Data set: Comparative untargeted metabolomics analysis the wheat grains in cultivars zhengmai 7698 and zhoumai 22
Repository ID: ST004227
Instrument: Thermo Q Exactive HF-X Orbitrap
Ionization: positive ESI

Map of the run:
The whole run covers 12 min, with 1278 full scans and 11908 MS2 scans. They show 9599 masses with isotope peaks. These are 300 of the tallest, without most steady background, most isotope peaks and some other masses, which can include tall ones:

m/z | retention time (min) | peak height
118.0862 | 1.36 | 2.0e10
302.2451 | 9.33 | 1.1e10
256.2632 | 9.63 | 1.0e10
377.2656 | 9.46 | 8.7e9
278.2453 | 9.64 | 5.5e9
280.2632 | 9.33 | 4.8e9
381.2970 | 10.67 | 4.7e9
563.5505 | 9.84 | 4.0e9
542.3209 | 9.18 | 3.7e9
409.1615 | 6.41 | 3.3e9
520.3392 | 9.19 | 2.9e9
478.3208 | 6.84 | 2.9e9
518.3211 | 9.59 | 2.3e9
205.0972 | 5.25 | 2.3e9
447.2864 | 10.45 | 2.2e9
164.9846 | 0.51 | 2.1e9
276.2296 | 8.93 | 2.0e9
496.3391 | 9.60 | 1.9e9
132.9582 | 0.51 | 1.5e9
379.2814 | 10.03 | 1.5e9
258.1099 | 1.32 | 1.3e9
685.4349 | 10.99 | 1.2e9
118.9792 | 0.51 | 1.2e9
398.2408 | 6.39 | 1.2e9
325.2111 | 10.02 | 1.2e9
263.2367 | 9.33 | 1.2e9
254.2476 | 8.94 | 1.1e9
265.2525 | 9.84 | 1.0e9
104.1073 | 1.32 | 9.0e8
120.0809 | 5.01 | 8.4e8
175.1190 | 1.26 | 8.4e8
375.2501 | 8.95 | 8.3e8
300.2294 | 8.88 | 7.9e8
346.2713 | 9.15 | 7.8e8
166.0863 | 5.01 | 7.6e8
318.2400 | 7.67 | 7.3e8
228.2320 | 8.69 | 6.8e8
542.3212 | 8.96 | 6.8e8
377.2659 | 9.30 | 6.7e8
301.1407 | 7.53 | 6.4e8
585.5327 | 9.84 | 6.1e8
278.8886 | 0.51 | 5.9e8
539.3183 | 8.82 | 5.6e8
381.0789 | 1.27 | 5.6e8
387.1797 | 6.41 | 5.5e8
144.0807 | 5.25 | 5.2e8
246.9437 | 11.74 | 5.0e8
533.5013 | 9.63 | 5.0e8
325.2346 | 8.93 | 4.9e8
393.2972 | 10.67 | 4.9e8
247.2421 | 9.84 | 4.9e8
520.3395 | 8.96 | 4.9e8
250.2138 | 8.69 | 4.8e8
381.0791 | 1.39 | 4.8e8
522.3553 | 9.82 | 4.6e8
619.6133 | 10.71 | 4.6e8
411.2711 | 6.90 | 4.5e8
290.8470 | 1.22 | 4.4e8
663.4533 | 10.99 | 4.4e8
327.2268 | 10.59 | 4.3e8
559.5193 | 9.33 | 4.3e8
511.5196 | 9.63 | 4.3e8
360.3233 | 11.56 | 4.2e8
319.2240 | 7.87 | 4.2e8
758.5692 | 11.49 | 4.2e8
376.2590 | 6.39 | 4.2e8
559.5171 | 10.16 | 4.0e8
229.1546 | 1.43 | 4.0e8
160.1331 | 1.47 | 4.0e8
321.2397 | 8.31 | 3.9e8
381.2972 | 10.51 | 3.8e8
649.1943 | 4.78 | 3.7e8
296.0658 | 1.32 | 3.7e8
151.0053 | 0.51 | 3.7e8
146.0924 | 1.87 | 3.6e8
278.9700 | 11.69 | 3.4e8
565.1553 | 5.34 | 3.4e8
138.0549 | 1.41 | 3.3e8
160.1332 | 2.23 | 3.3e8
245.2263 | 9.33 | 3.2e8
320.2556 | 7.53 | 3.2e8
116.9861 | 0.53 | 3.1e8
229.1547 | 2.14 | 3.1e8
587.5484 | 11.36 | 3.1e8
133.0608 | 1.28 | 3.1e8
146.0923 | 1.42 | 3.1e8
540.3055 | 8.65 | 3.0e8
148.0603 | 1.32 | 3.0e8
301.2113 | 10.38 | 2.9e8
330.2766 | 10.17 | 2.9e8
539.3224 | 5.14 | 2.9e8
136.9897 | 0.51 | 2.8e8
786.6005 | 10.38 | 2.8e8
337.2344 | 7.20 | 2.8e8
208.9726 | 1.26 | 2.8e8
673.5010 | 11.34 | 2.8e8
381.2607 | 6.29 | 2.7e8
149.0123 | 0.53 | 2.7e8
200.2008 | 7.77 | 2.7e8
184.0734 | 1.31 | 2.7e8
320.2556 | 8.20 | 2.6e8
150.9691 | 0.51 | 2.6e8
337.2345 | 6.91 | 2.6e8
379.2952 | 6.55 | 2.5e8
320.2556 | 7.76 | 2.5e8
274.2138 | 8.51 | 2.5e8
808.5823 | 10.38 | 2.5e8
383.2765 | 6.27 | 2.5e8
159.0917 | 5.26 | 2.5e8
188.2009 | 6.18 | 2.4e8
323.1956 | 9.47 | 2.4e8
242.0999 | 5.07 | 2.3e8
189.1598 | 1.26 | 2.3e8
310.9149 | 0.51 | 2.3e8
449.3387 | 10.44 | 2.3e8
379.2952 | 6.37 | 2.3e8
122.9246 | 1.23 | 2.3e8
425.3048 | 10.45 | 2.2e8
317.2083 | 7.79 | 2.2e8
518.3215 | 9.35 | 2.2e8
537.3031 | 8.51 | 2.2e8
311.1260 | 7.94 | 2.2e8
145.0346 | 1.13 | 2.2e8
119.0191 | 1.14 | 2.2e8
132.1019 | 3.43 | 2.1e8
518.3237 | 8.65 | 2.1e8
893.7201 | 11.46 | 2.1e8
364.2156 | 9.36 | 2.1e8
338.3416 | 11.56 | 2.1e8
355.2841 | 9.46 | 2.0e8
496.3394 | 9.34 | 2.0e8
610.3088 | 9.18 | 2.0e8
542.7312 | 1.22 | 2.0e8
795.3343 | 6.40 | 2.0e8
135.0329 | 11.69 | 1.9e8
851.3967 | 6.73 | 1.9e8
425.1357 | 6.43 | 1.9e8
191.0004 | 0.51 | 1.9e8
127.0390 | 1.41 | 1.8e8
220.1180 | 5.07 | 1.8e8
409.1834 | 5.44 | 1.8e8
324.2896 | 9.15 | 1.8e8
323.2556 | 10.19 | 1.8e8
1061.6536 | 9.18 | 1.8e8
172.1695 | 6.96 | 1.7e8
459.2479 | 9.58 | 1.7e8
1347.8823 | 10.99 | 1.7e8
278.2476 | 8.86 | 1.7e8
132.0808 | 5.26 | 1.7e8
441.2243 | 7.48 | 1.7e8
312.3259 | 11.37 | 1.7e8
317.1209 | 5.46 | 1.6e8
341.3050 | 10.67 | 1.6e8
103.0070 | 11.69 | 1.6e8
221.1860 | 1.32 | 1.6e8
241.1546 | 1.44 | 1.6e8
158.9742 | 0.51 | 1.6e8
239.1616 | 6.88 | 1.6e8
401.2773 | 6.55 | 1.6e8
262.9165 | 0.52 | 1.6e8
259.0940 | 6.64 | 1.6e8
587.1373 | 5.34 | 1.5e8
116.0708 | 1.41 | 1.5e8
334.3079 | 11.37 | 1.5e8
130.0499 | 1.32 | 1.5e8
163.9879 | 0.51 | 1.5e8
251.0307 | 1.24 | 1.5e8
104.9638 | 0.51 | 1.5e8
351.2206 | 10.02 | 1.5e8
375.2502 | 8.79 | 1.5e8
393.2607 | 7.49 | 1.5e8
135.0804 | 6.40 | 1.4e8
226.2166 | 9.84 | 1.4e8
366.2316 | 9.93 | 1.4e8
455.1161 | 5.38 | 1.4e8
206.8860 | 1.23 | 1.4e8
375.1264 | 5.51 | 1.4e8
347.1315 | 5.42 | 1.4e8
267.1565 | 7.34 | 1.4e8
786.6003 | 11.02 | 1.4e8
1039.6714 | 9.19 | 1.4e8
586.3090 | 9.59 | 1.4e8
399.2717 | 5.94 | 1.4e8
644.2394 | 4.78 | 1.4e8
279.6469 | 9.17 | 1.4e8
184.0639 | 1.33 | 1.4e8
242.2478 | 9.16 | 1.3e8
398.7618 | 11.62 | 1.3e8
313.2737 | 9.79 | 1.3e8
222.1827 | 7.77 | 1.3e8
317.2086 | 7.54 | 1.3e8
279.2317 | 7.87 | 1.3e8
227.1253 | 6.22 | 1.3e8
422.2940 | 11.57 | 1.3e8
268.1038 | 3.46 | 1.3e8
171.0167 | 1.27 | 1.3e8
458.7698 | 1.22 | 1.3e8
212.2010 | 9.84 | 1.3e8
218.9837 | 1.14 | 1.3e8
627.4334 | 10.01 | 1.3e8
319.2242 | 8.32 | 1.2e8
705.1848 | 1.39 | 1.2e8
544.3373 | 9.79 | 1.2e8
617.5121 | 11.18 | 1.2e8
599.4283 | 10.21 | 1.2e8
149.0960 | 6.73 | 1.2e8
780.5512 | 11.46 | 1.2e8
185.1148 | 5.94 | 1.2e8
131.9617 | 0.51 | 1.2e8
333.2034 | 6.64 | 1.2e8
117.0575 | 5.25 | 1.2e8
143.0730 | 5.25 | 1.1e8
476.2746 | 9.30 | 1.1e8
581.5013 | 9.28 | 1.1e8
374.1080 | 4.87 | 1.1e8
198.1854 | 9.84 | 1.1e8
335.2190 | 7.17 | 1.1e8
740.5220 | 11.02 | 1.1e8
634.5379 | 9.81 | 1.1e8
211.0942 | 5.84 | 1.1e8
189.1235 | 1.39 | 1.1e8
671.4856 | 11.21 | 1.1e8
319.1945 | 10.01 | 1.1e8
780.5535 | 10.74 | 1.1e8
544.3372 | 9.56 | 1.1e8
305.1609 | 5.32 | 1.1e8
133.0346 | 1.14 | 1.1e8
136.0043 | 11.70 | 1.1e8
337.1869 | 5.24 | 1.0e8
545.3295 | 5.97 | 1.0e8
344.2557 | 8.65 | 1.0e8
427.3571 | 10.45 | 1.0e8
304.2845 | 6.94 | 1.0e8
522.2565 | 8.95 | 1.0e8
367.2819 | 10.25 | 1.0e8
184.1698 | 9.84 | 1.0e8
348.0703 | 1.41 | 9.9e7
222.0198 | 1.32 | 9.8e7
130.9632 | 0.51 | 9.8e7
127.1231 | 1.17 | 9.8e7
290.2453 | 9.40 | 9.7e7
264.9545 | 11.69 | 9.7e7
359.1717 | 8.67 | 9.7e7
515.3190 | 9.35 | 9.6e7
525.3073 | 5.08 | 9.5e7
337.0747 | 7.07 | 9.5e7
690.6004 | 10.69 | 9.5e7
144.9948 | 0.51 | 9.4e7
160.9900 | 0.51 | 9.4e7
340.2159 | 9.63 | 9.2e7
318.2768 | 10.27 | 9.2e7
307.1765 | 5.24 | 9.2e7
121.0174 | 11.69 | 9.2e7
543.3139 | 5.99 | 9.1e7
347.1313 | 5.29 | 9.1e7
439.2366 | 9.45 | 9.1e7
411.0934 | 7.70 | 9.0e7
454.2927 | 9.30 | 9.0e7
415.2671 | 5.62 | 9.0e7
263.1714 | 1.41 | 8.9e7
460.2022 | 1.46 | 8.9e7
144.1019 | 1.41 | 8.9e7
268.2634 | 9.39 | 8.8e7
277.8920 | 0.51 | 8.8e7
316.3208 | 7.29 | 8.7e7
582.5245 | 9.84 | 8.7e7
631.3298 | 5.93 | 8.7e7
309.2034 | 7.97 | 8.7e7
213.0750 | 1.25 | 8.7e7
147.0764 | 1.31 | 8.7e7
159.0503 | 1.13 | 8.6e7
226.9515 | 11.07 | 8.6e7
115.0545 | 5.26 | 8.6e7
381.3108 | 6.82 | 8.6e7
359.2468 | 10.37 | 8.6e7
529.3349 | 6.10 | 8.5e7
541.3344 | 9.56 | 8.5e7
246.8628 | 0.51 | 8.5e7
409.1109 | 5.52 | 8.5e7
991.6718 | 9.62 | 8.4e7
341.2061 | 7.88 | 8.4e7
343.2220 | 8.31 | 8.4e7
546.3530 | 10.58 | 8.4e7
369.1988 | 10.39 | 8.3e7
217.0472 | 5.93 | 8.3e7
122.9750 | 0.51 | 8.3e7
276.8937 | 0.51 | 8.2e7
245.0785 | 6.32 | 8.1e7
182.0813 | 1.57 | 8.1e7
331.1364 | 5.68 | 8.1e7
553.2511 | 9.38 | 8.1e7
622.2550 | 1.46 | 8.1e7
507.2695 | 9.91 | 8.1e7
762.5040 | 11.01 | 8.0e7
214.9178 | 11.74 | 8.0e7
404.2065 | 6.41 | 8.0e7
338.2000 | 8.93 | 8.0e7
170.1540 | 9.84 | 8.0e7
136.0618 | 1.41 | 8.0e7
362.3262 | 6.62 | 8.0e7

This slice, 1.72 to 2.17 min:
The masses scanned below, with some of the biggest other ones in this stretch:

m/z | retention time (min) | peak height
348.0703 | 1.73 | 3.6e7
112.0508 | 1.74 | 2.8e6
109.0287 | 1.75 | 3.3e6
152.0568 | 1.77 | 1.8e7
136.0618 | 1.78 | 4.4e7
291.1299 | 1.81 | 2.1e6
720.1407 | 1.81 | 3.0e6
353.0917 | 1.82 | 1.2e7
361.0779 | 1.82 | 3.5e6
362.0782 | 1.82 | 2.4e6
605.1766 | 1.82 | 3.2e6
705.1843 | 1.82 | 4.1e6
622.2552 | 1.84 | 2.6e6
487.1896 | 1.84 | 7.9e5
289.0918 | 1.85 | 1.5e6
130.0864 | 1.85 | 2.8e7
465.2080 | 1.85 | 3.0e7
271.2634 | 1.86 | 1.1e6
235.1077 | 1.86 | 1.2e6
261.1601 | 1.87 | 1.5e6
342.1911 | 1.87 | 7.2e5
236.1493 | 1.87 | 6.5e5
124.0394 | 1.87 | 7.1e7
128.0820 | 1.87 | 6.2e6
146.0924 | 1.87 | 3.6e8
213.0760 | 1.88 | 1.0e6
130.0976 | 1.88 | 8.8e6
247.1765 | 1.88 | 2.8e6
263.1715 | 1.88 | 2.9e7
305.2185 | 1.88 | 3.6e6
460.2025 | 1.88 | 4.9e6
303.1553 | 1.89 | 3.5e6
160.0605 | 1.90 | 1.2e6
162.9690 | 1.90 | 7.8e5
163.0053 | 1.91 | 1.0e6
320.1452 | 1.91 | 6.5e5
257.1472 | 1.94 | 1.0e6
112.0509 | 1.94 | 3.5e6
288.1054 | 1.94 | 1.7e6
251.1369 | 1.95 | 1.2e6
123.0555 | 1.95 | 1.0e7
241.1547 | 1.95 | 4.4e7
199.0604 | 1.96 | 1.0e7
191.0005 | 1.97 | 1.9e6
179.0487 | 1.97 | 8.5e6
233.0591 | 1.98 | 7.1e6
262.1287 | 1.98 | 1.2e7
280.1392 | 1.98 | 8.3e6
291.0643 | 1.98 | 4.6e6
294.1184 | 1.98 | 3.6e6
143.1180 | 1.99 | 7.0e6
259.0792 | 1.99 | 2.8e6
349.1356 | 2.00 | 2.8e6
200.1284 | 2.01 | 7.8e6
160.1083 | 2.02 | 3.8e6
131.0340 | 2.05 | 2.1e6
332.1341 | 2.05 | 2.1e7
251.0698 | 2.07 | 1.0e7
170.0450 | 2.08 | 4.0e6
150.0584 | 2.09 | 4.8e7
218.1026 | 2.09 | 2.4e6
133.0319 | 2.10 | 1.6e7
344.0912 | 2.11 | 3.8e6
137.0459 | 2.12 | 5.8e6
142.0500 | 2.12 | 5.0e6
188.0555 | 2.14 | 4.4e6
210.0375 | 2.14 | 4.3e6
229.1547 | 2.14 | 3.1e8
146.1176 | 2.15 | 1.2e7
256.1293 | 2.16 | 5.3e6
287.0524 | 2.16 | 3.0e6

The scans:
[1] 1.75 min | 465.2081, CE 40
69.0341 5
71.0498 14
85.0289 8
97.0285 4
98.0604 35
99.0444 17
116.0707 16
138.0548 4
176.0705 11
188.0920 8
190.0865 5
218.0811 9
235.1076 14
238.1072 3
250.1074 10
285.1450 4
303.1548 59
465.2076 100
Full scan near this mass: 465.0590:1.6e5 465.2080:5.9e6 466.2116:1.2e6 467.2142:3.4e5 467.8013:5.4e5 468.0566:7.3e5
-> Fragment formulas: 116.0707 C5H10NO2+, 99.0444 C5H7O2+, 98.0604 C5H8NO+, 71.0498 C4H7O+. Ion formula C19H33N2O11+; adduct and structure open. Confidence 1.00.

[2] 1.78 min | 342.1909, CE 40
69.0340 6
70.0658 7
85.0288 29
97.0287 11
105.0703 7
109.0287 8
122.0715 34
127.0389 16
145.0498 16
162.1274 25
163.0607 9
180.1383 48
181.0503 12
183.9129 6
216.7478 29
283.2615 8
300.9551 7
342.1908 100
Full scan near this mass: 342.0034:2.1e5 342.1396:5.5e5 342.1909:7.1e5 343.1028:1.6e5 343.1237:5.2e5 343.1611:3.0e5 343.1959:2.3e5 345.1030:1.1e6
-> Precursor loses C6H10O5 to 180.1383, C6H12O6 to 162.1274. Ion formula probably C17H28NO6+. This spectrum alone may not be enough to confirm it. Confidence 0.75. The spectrum may be mixed.

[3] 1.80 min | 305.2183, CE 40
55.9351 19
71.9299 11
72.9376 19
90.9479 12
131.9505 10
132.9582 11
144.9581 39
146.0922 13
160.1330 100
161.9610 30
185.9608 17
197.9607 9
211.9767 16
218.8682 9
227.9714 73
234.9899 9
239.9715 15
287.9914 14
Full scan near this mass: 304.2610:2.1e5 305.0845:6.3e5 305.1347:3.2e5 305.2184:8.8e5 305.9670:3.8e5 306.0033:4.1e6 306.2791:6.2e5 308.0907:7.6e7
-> No confident formula. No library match. The spectrum may be mixed.

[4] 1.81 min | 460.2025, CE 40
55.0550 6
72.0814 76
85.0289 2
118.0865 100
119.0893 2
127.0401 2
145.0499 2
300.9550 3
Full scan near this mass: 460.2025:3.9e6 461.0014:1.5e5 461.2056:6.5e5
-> Fragments with one fitting formula: 118.0865 C5H12NO2+, 72.0814 C4H10N+. Formula candidates: C17H34NO13+ 0.88. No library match.

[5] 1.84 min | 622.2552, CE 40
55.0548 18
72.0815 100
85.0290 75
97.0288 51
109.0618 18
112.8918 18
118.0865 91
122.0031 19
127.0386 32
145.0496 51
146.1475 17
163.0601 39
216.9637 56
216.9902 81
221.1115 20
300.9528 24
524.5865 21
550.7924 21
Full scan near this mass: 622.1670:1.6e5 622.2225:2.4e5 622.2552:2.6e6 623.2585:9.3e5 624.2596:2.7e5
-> Fragments with one fitting formula: 118.0865 C5H12NO2+, 97.0288 C5H5O2+, 85.0290 C4H5O2+, 72.0815 C4H10N+, 55.0548 C4H7+. No confident formula. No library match.

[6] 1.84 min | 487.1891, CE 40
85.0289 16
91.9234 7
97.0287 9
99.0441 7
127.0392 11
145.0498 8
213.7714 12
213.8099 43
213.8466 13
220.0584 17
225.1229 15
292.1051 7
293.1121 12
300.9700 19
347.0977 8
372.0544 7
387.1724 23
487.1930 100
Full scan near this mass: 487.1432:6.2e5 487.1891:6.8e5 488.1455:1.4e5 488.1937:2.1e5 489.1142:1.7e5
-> Ion formula C19H32N2NaO11+; adduct and structure open. This ion alone may not settle the call.

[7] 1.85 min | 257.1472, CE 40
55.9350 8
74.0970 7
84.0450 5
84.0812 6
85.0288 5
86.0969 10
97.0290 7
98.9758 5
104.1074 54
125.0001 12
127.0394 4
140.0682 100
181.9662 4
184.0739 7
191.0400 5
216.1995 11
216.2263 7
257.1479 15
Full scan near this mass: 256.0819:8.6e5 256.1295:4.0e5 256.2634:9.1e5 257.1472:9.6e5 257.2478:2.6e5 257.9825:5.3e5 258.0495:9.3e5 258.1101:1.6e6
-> Fragment formulas: 140.0682 C5H11NNaO2+, 104.1074 C5H14NO+. Ion formula probably C10H22N2NaO4+. Confidence 0.78.

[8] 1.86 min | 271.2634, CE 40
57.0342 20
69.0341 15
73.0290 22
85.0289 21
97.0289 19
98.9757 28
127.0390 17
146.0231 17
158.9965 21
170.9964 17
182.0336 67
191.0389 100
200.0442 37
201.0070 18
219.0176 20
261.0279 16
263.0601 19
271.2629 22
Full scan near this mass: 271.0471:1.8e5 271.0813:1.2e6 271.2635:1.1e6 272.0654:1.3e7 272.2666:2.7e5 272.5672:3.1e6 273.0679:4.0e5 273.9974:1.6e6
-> Ion formula probably C17H35O2+. This scan alone may not settle the call. Some main peaks are unassigned, so the spectrum may be mixed. The spectrum may be mixed.

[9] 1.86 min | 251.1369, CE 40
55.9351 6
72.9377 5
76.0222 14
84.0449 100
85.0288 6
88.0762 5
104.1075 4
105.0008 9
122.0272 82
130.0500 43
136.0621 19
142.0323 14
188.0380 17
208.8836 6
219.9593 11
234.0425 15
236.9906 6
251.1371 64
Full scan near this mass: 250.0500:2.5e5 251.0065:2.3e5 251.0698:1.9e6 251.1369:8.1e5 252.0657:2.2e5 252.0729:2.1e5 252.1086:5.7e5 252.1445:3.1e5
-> Ion formula C11H20N2NaO3+; adduct and structure open. This ion alone may not settle the call. Confidence 0.97.

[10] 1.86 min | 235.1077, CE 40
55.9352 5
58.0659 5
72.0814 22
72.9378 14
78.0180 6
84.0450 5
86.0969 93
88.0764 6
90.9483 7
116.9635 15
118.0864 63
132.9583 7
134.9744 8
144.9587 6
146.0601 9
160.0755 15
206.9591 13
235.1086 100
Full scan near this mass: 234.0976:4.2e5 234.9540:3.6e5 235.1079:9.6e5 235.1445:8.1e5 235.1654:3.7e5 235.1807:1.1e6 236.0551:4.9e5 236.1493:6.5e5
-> Ion formula probably C12H15N2O3+. The spectrum may be mixed.

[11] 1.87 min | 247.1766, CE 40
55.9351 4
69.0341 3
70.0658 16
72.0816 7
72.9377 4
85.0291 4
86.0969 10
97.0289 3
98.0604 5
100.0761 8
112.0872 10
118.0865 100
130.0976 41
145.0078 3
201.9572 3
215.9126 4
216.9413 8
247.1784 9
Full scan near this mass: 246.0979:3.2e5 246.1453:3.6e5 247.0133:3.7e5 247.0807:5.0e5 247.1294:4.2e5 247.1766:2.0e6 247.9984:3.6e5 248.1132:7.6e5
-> Fragments with one fitting formula: 130.0976 C5H12N3O+, 118.0865 C5H12NO2+, 112.0872 C5H10N3+, 86.0969 C5H12N+, 70.0658 C4H8N+. Often a marker: 70.0658 (proline immonium); isomers are possible. Formula candidates: C10H23N4O3+ 0.66. Top candidate: [M+H]+ of C10H22N4O3. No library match.

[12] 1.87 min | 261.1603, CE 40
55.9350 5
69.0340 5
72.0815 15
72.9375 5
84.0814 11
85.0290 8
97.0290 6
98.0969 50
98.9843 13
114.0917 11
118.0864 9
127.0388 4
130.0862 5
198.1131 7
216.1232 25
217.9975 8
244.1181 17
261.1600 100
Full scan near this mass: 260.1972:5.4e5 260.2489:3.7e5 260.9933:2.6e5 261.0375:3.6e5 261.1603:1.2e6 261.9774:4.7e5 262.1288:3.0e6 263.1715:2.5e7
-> Fragments with one fitting formula: 114.0917 C6H12NO+, 98.0969 C6H12N+, 85.0290 C4H5O2+, 84.0814 C5H10N+, 72.0815 C4H10N+. Often a marker: 84.0814 (lysine or pipecolate immonium); isomers are possible. No confident formula. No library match.

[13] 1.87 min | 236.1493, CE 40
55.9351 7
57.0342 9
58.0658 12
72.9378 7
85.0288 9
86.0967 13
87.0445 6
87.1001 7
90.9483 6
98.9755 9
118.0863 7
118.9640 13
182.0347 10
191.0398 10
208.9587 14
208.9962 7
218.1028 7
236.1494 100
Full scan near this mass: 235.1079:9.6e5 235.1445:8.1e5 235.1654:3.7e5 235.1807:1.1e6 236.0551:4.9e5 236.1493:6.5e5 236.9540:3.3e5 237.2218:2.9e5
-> Ion formula probably C10H22NO5+. This spectrum alone may not be enough to confirm it. The spectrum may be mixed.

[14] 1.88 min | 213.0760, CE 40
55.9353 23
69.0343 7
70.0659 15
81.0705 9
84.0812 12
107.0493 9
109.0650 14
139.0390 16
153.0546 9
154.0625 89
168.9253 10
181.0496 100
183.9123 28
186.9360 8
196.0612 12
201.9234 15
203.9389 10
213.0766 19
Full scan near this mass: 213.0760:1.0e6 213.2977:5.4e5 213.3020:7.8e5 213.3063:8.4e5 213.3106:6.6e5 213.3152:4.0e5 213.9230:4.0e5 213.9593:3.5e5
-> Precursor loses CH4O to 181.0496. Fragments with one fitting formula: 139.0390 C7H7O3+, 109.0650 C7H9O+, 107.0493 C7H7O+, 81.0705 C6H9+. No confident formula. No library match. The spectrum may be mixed.

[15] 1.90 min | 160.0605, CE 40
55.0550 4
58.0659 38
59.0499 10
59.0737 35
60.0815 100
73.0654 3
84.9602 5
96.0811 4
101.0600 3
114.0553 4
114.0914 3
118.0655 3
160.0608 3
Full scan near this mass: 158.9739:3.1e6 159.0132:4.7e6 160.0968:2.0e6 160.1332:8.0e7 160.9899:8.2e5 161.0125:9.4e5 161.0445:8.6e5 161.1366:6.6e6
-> Ion formula probably C6H10NO4+. Confidence 0.51. The spectrum may be mixed.

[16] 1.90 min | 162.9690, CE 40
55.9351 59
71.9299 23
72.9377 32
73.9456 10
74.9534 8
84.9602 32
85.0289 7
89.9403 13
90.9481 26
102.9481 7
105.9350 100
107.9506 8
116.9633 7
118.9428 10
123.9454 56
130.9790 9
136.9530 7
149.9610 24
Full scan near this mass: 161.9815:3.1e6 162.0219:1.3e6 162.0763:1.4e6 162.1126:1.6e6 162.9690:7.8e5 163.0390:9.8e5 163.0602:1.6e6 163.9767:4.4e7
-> Reads as inorganic or metal-containing ion. Confidence 0.80. The spectrum may be mixed.

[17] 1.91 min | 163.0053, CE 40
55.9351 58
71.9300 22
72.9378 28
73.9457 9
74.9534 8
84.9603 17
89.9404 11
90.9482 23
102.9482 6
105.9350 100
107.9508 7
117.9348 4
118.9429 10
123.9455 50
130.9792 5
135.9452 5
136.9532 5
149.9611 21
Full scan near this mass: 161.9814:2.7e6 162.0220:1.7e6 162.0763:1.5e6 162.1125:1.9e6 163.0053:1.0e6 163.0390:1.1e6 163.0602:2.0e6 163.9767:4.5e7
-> Reads as inorganic or metal-containing ion. Confidence 0.80. The spectrum may be mixed.

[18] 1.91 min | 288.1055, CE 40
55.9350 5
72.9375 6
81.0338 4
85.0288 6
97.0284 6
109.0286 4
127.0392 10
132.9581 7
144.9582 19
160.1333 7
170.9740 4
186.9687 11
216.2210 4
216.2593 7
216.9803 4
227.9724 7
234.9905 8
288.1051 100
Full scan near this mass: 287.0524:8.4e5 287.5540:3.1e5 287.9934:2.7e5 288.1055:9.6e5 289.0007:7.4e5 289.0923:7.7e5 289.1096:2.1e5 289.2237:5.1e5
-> Ion formula probably C10H19NNaO7+. This ion alone may not settle the call.

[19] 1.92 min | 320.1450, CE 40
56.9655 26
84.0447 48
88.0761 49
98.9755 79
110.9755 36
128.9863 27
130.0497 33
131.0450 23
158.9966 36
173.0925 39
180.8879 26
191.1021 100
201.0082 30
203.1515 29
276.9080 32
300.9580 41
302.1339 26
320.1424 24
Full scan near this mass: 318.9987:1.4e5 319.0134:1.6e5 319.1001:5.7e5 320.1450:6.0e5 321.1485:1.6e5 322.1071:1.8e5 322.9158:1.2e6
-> Precursor loses C5H7NO3 to 191.1021. Ion formula C12H22N3O7+; adduct and structure open. This scan alone may not settle the call. Some main peaks are unassigned, so the spectrum may be mixed.

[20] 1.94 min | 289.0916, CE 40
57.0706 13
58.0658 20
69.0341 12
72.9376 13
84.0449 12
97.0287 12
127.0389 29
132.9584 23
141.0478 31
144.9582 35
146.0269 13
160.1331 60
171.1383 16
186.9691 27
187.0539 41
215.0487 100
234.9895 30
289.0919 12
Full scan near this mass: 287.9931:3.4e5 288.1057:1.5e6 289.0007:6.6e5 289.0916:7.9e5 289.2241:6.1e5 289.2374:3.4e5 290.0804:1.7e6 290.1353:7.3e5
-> Ion formula probably C12H17O8+. This scan alone may not settle the call. Some main peaks are unassigned, so the spectrum may be mixed. The spectrum may be mixed.

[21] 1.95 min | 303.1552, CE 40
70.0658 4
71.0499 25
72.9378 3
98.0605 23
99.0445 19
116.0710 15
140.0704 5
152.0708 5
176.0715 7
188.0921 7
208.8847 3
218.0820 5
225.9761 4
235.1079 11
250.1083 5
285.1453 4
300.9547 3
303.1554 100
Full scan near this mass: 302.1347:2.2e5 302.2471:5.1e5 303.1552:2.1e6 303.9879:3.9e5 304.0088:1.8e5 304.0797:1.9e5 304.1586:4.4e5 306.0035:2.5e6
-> Fragments: 99.0445 C5H7O2+, 98.0605 C5H8NO+, 71.0499 C4H7O+. Ion formula C13H23N2O6+; adduct and structure open. Confidence 0.99.

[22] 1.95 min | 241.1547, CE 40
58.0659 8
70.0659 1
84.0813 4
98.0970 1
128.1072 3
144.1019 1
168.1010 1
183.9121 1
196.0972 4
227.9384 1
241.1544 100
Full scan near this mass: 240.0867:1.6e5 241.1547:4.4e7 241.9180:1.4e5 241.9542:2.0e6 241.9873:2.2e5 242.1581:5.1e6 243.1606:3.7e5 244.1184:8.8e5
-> Ion formula C12H21N2O3+; adduct and structure open. Confidence 1.00.

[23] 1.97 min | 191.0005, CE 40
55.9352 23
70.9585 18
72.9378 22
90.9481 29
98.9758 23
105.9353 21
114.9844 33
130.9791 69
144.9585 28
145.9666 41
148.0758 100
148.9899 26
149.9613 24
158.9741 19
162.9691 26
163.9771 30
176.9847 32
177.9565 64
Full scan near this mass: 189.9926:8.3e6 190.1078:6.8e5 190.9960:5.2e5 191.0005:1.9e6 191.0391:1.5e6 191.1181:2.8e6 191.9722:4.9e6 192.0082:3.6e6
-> Reads as inorganic or metal-containing ion. Confidence 0.80. The spectrum may be mixed.

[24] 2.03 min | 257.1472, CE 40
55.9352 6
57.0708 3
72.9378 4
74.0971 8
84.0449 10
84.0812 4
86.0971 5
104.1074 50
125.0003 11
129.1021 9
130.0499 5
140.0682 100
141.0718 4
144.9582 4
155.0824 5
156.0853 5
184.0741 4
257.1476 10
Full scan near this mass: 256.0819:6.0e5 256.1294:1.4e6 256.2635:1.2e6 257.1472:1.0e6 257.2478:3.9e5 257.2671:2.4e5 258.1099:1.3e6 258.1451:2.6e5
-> Ion formula C10H22N2NaO4+; adduct and structure open. Confidence 0.93.

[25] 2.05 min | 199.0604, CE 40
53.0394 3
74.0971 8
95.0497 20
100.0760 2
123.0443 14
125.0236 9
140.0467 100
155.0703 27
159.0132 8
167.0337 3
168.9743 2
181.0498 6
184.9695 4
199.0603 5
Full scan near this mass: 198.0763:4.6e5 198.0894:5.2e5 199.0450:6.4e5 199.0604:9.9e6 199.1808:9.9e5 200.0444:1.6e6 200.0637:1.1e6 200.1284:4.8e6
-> Syringic acid, C9H10O5, [M+H]+, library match (level 2). SMILES COc1cc(C(=O)O)cc(OC)c1O

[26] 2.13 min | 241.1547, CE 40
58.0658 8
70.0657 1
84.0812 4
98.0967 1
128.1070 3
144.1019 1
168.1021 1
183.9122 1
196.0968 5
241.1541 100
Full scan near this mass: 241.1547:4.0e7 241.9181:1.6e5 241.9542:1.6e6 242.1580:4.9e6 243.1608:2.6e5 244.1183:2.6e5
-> Ion formula C12H21N2O3+; adduct and structure open. Confidence 1.00. Class: Carboxylic acids and derivatives.

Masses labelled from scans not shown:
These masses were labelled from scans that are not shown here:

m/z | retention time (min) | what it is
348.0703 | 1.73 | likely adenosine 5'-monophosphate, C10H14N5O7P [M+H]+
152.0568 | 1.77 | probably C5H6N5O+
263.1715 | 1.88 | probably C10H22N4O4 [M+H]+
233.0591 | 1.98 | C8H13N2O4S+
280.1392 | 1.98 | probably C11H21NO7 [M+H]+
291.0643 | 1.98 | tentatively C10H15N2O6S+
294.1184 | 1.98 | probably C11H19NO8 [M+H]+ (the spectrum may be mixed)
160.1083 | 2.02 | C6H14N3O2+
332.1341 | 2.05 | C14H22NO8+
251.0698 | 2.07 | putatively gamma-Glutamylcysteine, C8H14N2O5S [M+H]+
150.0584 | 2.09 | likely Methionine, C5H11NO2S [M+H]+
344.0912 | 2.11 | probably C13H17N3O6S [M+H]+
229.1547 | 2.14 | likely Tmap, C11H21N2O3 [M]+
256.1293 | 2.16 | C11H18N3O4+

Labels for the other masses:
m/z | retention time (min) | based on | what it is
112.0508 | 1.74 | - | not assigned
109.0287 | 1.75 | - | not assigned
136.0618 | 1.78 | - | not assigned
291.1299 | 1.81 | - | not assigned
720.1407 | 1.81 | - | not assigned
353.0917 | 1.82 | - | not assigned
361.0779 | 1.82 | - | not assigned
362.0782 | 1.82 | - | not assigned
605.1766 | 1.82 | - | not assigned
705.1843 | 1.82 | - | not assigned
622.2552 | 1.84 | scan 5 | not assigned
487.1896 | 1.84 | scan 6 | probably C19H32N2NaO11+
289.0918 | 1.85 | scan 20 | tentatively C12H17O8+ (the spectrum may be mixed)
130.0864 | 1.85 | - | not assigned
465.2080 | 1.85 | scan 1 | C19H33N2O11+
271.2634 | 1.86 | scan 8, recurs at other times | tentatively C17H35O2+ (the spectrum may be mixed) (perhaps background, or a peak's tail)
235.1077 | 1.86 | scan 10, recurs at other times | tentatively C12H15N2O3+ (the spectrum may be mixed) (perhaps background, or a peak's tail)
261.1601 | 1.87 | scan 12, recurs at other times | not assigned (perhaps background, or a peak's tail)
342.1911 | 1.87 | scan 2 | tentatively C17H28NO6+ (the spectrum may be mixed)
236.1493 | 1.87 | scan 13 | tentatively C10H22NO5+ (the spectrum may be mixed)
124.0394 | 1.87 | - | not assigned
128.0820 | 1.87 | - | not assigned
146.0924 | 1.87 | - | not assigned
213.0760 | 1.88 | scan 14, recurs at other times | not assigned (perhaps background, or a peak's tail)
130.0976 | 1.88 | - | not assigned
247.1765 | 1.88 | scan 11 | not assigned
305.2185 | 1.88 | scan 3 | not assigned
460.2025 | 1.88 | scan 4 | not assigned
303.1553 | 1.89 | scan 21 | C13H23N2O6+
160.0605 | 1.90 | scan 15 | tentatively C6H10NO4+ (the spectrum may be mixed)
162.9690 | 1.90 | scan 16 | probably an inorganic or metal-containing ion
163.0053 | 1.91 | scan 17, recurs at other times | probably an inorganic or metal-containing ion (perhaps background, or a peak's tail)
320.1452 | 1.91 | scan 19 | probably C12H22N3O7+ (the spectrum may be mixed)
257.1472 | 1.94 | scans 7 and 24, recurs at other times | tentatively C10H22N2NaO4+ (perhaps background, or a peak's tail)
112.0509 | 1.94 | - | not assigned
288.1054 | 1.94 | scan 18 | tentatively C10H19NNaO7+
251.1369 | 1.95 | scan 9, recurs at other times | probably C11H20N2NaO3+ (perhaps background, or a peak's tail)
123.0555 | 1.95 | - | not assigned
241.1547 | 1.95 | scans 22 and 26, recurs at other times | C12H21N2O3+ (perhaps background, or a peak's tail)
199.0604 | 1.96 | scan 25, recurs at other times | putatively Syringic acid, C9H10O5 [M+H]+ (perhaps background, or a peak's tail)
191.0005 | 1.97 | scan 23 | probably an inorganic or metal-containing ion
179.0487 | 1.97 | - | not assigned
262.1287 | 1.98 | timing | probably [M+H-H2O]+ of the molecule that gives 280.1392 (C11H21NO7)
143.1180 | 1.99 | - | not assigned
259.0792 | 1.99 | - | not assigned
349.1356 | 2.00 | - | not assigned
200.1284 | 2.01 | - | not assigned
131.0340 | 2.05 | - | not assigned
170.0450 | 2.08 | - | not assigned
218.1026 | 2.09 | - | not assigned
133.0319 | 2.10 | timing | probably [M+H-NH3]+ of the molecule that gives 150.0584 (likely Methionine)
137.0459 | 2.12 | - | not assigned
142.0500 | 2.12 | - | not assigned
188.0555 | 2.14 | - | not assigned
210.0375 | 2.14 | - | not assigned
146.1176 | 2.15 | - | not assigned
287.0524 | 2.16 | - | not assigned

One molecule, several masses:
- At 1.98 min, 2 masses probably come from one molecule, C11H21NO7: 280.1392 [M+H]+ and 262.1287 [M+H-H2O]+.
- At 2.09 min, 2 masses probably come from one molecule, likely Methionine (C5H11NO2S): 150.0584 [M+H]+ and 133.0319 [M+H-NH3]+.